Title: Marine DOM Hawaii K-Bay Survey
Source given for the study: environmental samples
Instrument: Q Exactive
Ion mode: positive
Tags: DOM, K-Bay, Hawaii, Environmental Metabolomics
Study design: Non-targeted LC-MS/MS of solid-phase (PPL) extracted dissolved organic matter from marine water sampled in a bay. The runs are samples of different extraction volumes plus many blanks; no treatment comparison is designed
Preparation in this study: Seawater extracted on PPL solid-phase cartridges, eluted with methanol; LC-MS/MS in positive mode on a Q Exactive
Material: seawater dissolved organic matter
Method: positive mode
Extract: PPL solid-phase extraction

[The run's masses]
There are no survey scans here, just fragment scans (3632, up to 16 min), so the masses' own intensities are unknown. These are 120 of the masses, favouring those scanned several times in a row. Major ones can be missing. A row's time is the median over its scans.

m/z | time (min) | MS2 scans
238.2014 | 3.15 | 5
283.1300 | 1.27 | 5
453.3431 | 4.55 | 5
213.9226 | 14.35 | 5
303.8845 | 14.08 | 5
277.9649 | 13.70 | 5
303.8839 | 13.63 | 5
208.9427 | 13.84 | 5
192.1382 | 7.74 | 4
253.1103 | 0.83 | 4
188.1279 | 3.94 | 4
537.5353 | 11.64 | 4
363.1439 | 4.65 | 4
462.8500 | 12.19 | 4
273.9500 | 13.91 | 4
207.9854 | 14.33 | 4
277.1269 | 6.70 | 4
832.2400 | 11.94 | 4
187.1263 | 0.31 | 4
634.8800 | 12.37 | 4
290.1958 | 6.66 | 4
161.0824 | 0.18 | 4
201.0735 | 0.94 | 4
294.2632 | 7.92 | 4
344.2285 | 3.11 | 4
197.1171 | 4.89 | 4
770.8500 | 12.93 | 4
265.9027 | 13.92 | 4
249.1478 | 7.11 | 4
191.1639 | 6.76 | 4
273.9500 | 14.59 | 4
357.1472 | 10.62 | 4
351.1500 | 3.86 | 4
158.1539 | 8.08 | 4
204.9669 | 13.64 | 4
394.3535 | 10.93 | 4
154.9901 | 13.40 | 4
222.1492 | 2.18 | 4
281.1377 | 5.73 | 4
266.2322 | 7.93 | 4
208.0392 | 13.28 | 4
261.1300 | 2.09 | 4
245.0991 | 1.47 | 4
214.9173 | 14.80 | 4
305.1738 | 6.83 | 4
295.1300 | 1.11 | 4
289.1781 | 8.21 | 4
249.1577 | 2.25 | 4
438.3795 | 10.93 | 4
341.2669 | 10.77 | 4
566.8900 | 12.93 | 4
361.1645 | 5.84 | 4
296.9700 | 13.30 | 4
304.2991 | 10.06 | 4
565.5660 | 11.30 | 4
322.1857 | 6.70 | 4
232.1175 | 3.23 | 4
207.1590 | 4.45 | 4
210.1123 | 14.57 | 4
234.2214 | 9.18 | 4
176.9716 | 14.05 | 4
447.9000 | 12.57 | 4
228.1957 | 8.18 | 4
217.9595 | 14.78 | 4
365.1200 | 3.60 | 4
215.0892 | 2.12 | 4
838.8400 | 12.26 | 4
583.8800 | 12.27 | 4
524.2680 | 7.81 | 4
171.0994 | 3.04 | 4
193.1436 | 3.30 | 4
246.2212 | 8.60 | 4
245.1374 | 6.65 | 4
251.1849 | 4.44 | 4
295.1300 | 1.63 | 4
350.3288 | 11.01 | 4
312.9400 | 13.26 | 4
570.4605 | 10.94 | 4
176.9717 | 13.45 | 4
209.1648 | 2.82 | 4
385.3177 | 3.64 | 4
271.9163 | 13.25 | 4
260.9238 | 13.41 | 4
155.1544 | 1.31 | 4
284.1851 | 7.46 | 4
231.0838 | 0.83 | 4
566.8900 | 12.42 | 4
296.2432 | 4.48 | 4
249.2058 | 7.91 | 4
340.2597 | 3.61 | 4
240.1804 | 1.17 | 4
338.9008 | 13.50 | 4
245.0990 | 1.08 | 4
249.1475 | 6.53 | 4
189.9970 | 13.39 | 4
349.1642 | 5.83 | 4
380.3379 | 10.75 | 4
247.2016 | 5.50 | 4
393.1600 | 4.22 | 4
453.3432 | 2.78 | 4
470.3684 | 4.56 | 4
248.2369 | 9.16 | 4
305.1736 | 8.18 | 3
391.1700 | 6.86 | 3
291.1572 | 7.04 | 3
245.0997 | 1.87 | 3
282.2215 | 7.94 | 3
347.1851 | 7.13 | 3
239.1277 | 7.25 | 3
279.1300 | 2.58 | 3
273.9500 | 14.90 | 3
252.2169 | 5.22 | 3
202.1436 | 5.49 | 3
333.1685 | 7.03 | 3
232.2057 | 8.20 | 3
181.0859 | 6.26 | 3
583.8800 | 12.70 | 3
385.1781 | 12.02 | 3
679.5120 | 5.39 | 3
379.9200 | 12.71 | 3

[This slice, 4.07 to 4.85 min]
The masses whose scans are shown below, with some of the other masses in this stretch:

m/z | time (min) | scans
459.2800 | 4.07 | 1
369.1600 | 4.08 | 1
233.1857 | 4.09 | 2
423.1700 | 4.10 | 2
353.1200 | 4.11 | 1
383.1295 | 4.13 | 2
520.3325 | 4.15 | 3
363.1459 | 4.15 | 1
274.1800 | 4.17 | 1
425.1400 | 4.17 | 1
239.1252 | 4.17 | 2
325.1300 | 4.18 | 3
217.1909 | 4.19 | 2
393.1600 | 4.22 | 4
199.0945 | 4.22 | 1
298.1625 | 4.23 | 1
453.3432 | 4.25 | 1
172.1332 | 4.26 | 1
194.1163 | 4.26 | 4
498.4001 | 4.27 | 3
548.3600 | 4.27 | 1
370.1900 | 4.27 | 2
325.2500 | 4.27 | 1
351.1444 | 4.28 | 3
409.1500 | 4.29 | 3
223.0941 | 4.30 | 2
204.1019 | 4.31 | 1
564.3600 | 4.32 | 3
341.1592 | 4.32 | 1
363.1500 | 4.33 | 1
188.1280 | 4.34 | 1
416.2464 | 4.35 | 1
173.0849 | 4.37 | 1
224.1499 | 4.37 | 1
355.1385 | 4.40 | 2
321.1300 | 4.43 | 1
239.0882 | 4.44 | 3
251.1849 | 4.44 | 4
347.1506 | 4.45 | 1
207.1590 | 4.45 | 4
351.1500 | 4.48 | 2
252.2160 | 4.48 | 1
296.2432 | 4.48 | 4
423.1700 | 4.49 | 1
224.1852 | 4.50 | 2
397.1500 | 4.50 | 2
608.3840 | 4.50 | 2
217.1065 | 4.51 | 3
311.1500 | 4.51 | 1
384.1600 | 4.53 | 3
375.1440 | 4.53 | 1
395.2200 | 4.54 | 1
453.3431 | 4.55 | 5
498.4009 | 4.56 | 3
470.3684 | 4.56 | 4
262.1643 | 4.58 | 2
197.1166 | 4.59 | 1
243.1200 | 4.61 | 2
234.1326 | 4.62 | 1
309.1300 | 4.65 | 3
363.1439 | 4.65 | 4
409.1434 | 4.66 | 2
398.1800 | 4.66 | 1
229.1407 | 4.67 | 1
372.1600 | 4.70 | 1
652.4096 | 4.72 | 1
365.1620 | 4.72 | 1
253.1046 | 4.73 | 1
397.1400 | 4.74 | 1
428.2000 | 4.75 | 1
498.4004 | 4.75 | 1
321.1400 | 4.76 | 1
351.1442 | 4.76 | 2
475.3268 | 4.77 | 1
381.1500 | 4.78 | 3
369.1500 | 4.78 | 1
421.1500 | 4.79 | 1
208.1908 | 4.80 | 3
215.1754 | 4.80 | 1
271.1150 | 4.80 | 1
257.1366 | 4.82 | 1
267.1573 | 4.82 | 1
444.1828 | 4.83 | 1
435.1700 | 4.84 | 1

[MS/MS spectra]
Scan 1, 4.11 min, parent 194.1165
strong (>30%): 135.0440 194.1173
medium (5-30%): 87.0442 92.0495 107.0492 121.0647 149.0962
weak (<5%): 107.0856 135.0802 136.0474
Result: C11H16NO2+; most likely C11H15NO2 as [M+H]+. No structure assigned. (p = 0.87).
Peak formulas, by exact mass:
- m/z 87.0442 C4H7O2+
- m/z 92.0495 C6H6N+
- m/z 107.0492 C7H7O+
- m/z 107.0856 C8H11+
- m/z 121.0647 C8H9O+
- m/z 135.0440 C8H7O2+
- m/z 135.0802 C9H11O+
- m/z 149.0962 C10H13O+
- m/z 194.1173 precursor

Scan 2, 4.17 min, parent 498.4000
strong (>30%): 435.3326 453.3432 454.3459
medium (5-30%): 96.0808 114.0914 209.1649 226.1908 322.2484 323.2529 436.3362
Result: Losses from the precursor: C2H7N to 453.3432. By mass alone: 96.0808 C6H10N+.

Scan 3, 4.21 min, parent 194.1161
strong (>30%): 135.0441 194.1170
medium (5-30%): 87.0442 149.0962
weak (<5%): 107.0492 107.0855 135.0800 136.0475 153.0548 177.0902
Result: Ion formula probably C11H16NO2+. (p = 0.82).
Peak formulas, by exact mass:
- m/z 87.0442 C4H7O2+
- m/z 107.0492 C7H7O+
- m/z 107.0855 C8H11+
- m/z 135.0441 C8H7O2+
- m/z 135.0800 C9H11O+
- m/z 149.0962 C10H13O+
- m/z 177.0902 C11H13O2+
- m/z 194.1170 precursor

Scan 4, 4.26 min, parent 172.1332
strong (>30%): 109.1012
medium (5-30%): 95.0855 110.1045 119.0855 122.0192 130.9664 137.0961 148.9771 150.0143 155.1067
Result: C9H18NO2+; most likely C9H14O2 as [M+NH4]+. No structure assigned. (p = 0.95).
Peak formulas, by exact mass:
- m/z 95.0855 C7H11+
- m/z 109.1012 C8H13+
- m/z 119.0855 C9H11+
- m/z 137.0961 C9H13O+
- m/z 155.1067 C9H15O2+

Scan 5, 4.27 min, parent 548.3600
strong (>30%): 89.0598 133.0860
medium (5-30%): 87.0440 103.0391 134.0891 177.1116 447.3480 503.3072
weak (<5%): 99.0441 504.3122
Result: C24H54NO12+; most likely C24H50O12 as [M+NH4]+. No structure assigned. (p = 0.93). Class: Organooxygen compounds.
Peak formulas, by exact mass:
- m/z 87.0440 C4H7O2+
- m/z 89.0598 C4H9O2+
- m/z 99.0441 C5H7O2+
- m/z 103.0391 C4H7O3+
- m/z 133.0860 C6H13O3+
- m/z 177.1116 C8H17O4+
- m/z 503.3072 C22H47O12+

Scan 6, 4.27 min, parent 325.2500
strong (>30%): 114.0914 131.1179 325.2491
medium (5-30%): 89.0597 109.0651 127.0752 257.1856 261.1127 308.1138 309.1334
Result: Ion formula C18H33N2O3+; adduct and structure open. (p = 1.00).
Peak formulas, by exact mass:
- m/z 109.0651 C7H9O+
- m/z 114.0914 C6H12NO+
- m/z 127.0752 C7H11O2+
- m/z 131.1179 C6H15N2O+
- m/z 257.1856 C13H25N2O3+
- m/z 325.2491 precursor

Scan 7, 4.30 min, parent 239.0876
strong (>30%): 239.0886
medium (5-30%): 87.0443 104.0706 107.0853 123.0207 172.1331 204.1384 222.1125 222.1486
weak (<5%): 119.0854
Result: Ion formula probably C10H16NaO5+. A better scan would help confirm this.

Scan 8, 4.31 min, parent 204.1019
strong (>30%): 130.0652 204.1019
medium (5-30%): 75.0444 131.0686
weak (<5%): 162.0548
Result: Ion formula C12H14NO2+; adduct and structure open. (p = 0.99).
Peak formulas, by exact mass:
- m/z 75.0444 C3H7O2+
- m/z 130.0652 C9H8N+
- m/z 162.0548 C9H8NO2+
- m/z 204.1019 precursor

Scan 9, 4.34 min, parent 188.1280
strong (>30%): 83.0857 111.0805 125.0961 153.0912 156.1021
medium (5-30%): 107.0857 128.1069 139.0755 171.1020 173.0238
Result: Ion formula C9H18NO3+; adduct and structure open. (p = 1.00).
Peak formulas, by exact mass:
- m/z 83.0857 C6H11+
- m/z 107.0857 C8H11+
- m/z 111.0805 C7H11O+
- m/z 125.0961 C8H13O+
- m/z 128.1069 C7H14NO+
- m/z 139.0755 C8H11O2+
- m/z 153.0912 C9H13O2+
- m/z 156.1021 C8H14NO2+
- m/z 171.1020 C9H15O3+

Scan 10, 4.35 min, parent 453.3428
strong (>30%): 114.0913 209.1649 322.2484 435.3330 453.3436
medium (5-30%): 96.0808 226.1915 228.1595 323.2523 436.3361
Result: Ion formula C24H45N4O4+; adduct and structure open. (p = 0.98).
Peak formulas, by exact mass:
- m/z 96.0808 C6H10N+
- m/z 114.0913 C6H12NO+
- m/z 209.1649 C12H21N2O+
- m/z 226.1915 C12H24N3O+
- m/z 228.1595 C12H22NO3+
- m/z 322.2484 C18H32N3O2+
- m/z 435.3330 C24H43N4O3+
- m/z 453.3436 precursor

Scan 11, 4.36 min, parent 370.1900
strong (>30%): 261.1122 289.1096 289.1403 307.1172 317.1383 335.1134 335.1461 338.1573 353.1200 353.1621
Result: Likely metal adduct ion. (p = 0.59)

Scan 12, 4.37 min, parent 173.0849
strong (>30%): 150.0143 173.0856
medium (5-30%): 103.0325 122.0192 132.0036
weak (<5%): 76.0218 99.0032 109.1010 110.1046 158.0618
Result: By mass alone: 109.1010 C8H13+.

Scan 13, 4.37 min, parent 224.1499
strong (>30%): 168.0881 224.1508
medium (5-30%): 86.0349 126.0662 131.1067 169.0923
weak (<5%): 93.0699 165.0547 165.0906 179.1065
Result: C10H18N5O+; most likely C10H17N5O as [M+H]+. No structure assigned. (p = 0.94). Class: Triazines.
Peak formulas, by exact mass:
- m/z 93.0699 C7H9+
- m/z 126.0662 C5H8N3O+
- m/z 168.0881 C6H10N5O+
- m/z 224.1508 precursor
Chance of each structure for C10H17N5O [M+H]+:
- CC(C)(C)Nc1nc(NC2CC2)nc(=O)[nH]1, p=0.49
- C=CCOc1nc(N)nc(NC(C)(C)C)n1 (in silico), p=0.04
- other, p=0.47

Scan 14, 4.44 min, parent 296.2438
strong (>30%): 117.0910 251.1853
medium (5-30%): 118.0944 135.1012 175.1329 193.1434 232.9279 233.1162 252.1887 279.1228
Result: C14H34NO5+; most likely C14H30O5 as [M+NH4]+. No structure assigned. (p = 0.74).
Peak formulas, by exact mass:
- m/z 117.0910 C6H13O2+
- m/z 135.1012 C6H15O3+
- m/z 193.1434 C9H21O4+
- m/z 251.1853 C12H27O5+
Chance of each structure for C14H30O5 [M+NH4]+:
- CCOCC(C)OCC(C)OCC(C)OCC(C)O, p=0.14
- 2-[2-[2-(2-ethoxypropoxy)propoxy]propoxy]propan-1-ol, CCOC(C)COC(C)COC(C)COC(C)CO, p=0.09
- other, p=0.77

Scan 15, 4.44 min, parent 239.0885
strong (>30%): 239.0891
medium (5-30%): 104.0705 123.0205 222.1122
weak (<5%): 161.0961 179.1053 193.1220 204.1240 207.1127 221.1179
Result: C10H16NaO5+; most likely C10H16O5 as [M+Na]+. No structure assigned. (p = 0.82)

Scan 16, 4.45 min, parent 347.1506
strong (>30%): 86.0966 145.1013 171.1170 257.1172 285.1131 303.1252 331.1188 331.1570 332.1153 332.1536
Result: By mass alone: 171.1170 C13H15+, 145.1013 C11H13+, 86.0966 C5H12N+. Commonly read as 86.0966 (leucine or isoleucine immonium), though other structures fit.

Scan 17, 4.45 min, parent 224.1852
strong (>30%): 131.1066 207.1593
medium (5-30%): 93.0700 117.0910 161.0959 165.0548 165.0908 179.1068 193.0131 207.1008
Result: C10H26NO4+; most likely C10H22O4 as [M+NH4]+. No structure assigned. (p = 0.98). Class: Organooxygen compounds.
Peak formulas, by exact mass:
- m/z 93.0700 C7H9+
- m/z 117.0910 C6H13O2+
- m/z 131.1066 C7H15O2+
- m/z 207.1593 C10H23O4+

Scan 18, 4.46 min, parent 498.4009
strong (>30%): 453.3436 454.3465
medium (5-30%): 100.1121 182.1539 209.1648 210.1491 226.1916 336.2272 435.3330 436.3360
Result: Ion formula probably C25H56NO8+. This spectrum alone may not be enough to confirm it. (p = 0.53).
Peak formulas, by exact mass:
- m/z 182.1539 C11H20NO+
- m/z 210.1491 C12H20NO2+
- m/z 435.3330 C23H47O7+
- m/z 453.3436 C23H49O8+

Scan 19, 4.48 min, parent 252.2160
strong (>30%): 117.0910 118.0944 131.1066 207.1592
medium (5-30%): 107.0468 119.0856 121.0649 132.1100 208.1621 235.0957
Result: C12H30NO4+; most likely C12H26O4 as [M+NH4]+. No structure assigned. (p = 0.87). Class: Organooxygen compounds. A better scan would help confirm this.
Peak formulas, by exact mass:
- m/z 117.0910 C6H13O2+
- m/z 119.0856 C9H11+
- m/z 131.1066 C7H15O2+
- m/z 207.1592 C10H23O4+

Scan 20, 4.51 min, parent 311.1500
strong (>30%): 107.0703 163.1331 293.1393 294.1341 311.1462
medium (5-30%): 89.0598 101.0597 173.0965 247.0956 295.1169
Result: Losses from the precursor: H2O to 293.1393. By mass alone: 163.1331 C8H19O3+, 107.0703 C4H11O3+, 89.0598 C4H9O2+. Commonly read as 89.0598 (polyethylene glycol unit), though other structures fit.

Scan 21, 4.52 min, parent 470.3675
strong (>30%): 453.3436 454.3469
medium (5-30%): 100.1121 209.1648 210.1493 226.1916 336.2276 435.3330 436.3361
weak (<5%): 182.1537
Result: [M+NH4]+ of C24H44N4O4; best candidate, uncertain: O=C1CCCCC(=O)NCCCCCCNC(=O)CCCCC(=O)NCCCCCCN1. (p = 0.66). Class: Lactams.
Peak formulas, by exact mass:
- m/z 100.1121 C6H14N+
- m/z 182.1537 C11H20NO+
- m/z 209.1648 C12H21N2O+
- m/z 210.1493 C12H20NO2+
- m/z 226.1916 C12H24N3O+
- m/z 435.3330 C24H43N4O3+
- m/z 453.3436 C24H45N4O4+
Chance of each structure for C24H44N4O4 [M+NH4]+:
- O=C1CCCCC(=O)NCCCCCCNC(=O)CCCCC(=O)NCCCCCCN1, p=0.66
- other, p=0.34

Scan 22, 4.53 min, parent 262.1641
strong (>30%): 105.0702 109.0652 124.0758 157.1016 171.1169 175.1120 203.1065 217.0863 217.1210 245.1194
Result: Ion formula probably C12H24NO5+. A better scan would help confirm this.

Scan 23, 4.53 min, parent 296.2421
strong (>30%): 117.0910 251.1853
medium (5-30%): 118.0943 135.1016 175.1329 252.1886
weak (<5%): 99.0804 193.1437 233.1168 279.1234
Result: [M+NH4]+ of C14H30O5; best candidate, uncertain: CCOCC(C)OCC(C)OCC(C)OCC(C)O. (p = 0.53). Class: Organooxygen compounds. A better scan would help confirm this.
Peak formulas, by exact mass:
- m/z 99.0804 C6H11O+
- m/z 117.0910 C6H13O2+
- m/z 135.1016 C6H15O3+
- m/z 251.1853 C12H27O5+
Chance of each structure for C14H30O5 [M+NH4]+:
- CCOCC(C)OCC(C)OCC(C)OCC(C)O, p=0.53
- 2-[2-[2-(2-ethoxypropoxy)propoxy]propoxy]propan-1-ol, CCOC(C)COC(C)COC(C)COC(C)CO, p=0.04
- other, p=0.43

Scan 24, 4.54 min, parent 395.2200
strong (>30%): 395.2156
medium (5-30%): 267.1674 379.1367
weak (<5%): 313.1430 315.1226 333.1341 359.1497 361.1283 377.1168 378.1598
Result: No annotation.

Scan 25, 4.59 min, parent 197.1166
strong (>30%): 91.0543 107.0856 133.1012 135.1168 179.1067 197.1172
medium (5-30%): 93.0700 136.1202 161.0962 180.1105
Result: Loliolide, C11H16O3, [M+H]+, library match (level 2). SMILES CC1(C)CC(O)CC2(C)OC(=O)C=C12. (Benzofurans).
Peak formulas, by exact mass:
- m/z 91.0543 C7H7+
- m/z 93.0700 C7H9+
- m/z 107.0856 C8H11+
- m/z 133.1012 C10H13+
- m/z 135.1168 C10H15+
- m/z 161.0962 C11H13O+
- m/z 179.1067 C11H15O2+
- m/z 197.1172 precursor

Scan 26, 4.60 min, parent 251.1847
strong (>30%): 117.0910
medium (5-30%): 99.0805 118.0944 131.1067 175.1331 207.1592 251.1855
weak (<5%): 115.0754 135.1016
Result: C12H27O5+; most likely C12H26O5 as [M+H]+. No structure assigned. (p = 0.95). Class: Organooxygen compounds.
Peak formulas, by exact mass:
- m/z 99.0805 C6H11O+
- m/z 117.0910 C6H13O2+
- m/z 131.1067 C7H15O2+
- m/z 175.1331 C9H19O3+
- m/z 207.1592 C10H23O4+
- m/z 251.1855 precursor
Chance of each structure for C12H26O5 [M+H]+:
- CC(O)COCC(C)OC(C)COCC(C)O, p=0.29
- Tetrapropylene glycol, CC(O)COC(C)COC(C)COC(C)CO, p=0.18
- CC(O)COC(C)COCC(C)OCC(C)O, p=0.17
- 1-[2-[2-(2-hydroxypropoxy)propoxy]propoxy]propan-2-ol, CC(O)COCC(C)OCC(C)OCC(C)O, p=0.09
- 3-[3-[3-(3-hydroxypropoxy)propoxy]propoxy]propan-1-ol, OCCCOCCCOCCCOCCCO, p=0.09
- other, p=0.18

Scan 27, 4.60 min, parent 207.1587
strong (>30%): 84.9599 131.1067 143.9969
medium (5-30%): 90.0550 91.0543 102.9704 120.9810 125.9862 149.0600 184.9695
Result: Appears at about the same time as scan 17, and together they fit one molecule, C10H22O4, as [M+NH4]+ there and [M+H]+ here. So this ion is probably C10H23O4+.

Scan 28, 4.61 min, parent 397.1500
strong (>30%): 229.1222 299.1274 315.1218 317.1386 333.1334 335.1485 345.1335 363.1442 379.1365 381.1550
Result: Likely metal adduct ion. (p = 0.77)

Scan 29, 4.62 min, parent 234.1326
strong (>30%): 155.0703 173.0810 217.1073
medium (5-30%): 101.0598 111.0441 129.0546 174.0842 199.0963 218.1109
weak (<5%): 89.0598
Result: Ion formula C10H20NO5+; adduct and structure open. (p = 1.00).
Peak formulas, by exact mass:
- m/z 89.0598 C4H9O2+
- m/z 101.0598 C5H9O2+
- m/z 111.0441 C6H7O2+
- m/z 129.0546 C6H9O3+
- m/z 155.0703 C8H11O3+
- m/z 173.0810 C8H13O4+
- m/z 199.0963 C10H15O4+
- m/z 217.1073 C10H17O5+

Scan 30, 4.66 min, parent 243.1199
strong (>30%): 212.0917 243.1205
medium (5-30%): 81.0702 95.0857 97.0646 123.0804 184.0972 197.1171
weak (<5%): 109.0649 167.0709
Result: By mass alone: 81.0702 C6H9+.

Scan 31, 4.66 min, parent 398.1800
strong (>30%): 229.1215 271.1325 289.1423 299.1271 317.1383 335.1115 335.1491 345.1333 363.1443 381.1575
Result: C19H28NO8+; most likely C19H24O8 as [M+NH4]+. No structure assigned. (p = 0.99).
Peak formulas, by exact mass:
- m/z 229.1215 C15H17O2+
- m/z 271.1325 C17H19O3+
- m/z 289.1423 C17H21O4+
- m/z 299.1271 C18H19O4+
- m/z 317.1383 C18H21O5+
- m/z 335.1115 C17H19O7+
- m/z 335.1491 C18H23O6+
- m/z 345.1333 C19H21O6+
- m/z 363.1443 C19H23O7+

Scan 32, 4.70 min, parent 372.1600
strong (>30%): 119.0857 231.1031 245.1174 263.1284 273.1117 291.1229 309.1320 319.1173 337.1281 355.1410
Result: Probably not a sample metabolite as such: calcium adduct ion, CaC12H32N2O6S+. A better scan would help confirm this. (p = 0.79)

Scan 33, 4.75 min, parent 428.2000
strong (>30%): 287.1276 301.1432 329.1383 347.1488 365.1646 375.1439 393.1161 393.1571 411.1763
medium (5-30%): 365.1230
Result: Probably not a sample metabolite as such: calcium adduct ion, CaC14H36N4O6S+. (p = 0.60)

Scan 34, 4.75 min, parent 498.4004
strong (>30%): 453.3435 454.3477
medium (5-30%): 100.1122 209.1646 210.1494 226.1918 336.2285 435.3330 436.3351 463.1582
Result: Ion formula probably C25H56NO8+. This spectrum alone may not be enough to confirm it. (p = 0.67).
Peak formulas, by exact mass:
- m/z 210.1494 C12H20NO2+
- m/z 435.3330 C23H47O7+
- m/z 453.3435 C23H49O8+
Chance of each structure for C25H52O8 [M+NH4]+:
- CCCCCCCCCCCOCCOCCOCCOCCOCCOCCOCCO, p=0.41
- other, p=0.59

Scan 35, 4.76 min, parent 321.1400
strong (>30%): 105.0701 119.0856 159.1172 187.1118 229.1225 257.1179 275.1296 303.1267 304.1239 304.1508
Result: By mass alone: 119.0856 C9H11+, 105.0701 C8H9+.

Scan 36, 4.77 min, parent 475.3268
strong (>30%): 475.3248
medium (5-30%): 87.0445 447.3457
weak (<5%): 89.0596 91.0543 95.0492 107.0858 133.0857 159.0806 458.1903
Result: Ion formula probably C24H44N4NaO4+. (p = 0.86). Class: Lactams. This ion alone may not settle the call.
Peak formulas, by exact mass:
- m/z 87.0445 C4H7O2+
- m/z 91.0543 C7H7+
- m/z 95.0492 C6H7O+
- m/z 107.0858 C8H11+
- m/z 159.0806 C11H11O+
- m/z 475.3248 precursor

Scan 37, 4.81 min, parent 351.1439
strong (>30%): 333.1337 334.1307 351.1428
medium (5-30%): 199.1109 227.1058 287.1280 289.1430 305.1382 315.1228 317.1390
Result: C18H23O7+; most likely C18H22O7 as [M+H]+. No structure assigned. (p = 0.92).
Peak formulas, by exact mass:
- m/z 199.1109 C14H15O+
- m/z 227.1058 C15H15O2+
- m/z 287.1280 C17H19O4+
- m/z 289.1430 C17H21O4+
- m/z 305.1382 C17H21O5+
- m/z 315.1228 C18H19O5+
- m/z 333.1337 C18H21O6+
- m/z 351.1428 precursor
Chance of each structure for C18H22O7 [M+H]+:
- CCc1oc(=O)cc2c1CC1OC(=O)C3(C)C(O)C(O)C(O)C2(C)C13, p=0.15
- CC1C(=O)OC2CC34C5CC(C(C)(C)C)C3C(=O)OC4(C(=O)O5)C21O, p=0.05
- other, p=0.80

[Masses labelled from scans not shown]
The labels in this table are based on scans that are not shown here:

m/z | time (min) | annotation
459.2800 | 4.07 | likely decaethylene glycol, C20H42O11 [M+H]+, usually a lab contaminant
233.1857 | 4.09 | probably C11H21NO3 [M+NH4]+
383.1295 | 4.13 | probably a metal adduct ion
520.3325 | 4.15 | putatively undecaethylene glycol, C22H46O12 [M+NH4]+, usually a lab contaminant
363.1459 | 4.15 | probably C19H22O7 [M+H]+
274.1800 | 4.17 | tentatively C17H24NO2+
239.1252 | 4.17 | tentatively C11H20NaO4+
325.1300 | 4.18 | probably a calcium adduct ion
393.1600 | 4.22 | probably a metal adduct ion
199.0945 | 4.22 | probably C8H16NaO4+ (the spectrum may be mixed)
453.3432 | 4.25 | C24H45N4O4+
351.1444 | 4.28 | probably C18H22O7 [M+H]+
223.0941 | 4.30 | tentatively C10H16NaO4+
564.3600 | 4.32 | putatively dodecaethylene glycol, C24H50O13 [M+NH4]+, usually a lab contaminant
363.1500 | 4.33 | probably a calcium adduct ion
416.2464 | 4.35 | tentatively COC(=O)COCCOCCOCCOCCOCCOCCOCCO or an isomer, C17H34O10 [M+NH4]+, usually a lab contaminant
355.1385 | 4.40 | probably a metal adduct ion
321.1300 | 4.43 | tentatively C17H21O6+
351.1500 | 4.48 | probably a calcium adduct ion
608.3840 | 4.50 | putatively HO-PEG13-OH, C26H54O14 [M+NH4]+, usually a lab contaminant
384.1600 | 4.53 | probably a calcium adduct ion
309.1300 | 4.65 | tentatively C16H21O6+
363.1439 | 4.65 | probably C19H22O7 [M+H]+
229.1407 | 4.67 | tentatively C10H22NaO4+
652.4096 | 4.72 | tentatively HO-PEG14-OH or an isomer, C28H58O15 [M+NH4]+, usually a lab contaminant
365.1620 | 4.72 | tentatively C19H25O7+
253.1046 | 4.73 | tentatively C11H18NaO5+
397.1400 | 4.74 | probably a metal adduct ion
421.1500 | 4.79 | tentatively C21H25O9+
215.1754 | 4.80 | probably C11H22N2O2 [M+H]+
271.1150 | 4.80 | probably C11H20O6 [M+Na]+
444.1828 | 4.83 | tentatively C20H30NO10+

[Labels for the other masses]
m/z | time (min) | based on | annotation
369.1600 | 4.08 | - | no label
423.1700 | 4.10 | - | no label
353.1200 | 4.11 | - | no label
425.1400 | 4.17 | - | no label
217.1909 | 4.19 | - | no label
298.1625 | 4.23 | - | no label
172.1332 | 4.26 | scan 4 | probably C9H14O2 [M+NH4]+
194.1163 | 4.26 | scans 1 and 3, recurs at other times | probably C11H15NO2 [M+H]+ (perhaps background, or a peak's tail)
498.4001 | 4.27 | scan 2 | no label
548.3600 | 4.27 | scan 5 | probably C24H50O12 [M+NH4]+, in a PEG-type series, so probably a contaminant
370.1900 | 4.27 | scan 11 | probably a metal adduct ion
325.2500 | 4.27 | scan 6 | C18H33N2O3+
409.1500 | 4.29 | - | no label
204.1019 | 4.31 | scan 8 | C12H14NO2+
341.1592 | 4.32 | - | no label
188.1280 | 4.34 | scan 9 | C9H18NO3+
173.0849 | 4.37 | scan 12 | no label
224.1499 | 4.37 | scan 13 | probably C10H17N5O [M+H]+
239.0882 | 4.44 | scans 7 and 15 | probably C10H16O5 [M+Na]+
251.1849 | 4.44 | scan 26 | probably C12H26O5 [M+H]+
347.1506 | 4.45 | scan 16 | no label
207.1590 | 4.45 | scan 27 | probably C10H22O4 [M+H]+ (the spectrum may be mixed)
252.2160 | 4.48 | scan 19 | probably C12H26O4 [M+NH4]+
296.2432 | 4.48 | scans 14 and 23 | tentatively CCOCC(C)OCC(C)OCC(C)OCC(C)O, C14H30O5 [M+NH4]+, usually a lab contaminant
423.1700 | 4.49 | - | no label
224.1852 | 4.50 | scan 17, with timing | probably [M+NH4]+ of the molecule that gives 207.1590 (C10H22O4)
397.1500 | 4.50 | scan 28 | probably a metal adduct ion
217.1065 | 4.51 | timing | probably [M+H]+ of the molecule that gives 239.0882 (C10H16O5)
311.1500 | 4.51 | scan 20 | no label
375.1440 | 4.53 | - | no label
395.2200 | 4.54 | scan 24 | no label
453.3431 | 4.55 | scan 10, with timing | probably [M+H]+ of the molecule that gives 470.3684 (tentatively O=C1CCCCC(=O)NCCCCCCNC(=O)CCCCC(=O)NCCCCCCN1), usually a lab contaminant
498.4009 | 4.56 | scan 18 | tentatively C25H56NO8+
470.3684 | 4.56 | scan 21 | tentatively O=C1CCCCC(=O)NCCCCCCNC(=O)CCCCC(=O)NCCCCCCN1, C24H44N4O4 [M+NH4]+, usually a lab contaminant
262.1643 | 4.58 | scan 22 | tentatively C12H24NO5+
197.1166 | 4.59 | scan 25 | putatively Loliolide, C11H16O3 [M+H]+
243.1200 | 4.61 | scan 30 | no label
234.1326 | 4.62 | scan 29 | C10H20NO5+
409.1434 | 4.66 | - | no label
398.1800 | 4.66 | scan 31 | probably C19H24O8 [M+NH4]+
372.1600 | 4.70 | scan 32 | probably a calcium adduct ion
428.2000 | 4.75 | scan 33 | probably a calcium adduct ion
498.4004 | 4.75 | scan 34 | tentatively C25H56NO8+
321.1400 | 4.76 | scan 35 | no label
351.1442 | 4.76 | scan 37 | probably C18H22O7 [M+H]+
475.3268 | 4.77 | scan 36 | tentatively C24H44N4NaO4+
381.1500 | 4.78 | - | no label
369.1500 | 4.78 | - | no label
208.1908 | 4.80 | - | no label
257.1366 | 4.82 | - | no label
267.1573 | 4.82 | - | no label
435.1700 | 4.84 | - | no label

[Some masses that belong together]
- At 4.44 min, 2 masses probably come from one molecule, C10H16O5: 239.0882 [M+Na]+ and 217.1065 [M+H]+.
- At 4.45 min, 2 masses probably come from one molecule, C10H22O4: 207.1590 [M+H]+ and 224.1852 [M+NH4]+.
- At 4.56 min, 2 masses probably come from one molecule, tentatively O=C1CCCCC(=O)NCCCCCCNC(=O)CCCCC(=O)NCCCCCCN1 (C24H44N4O4), usually a lab contaminant: 470.3684 [M+NH4]+ and 453.3431 [M+H]+.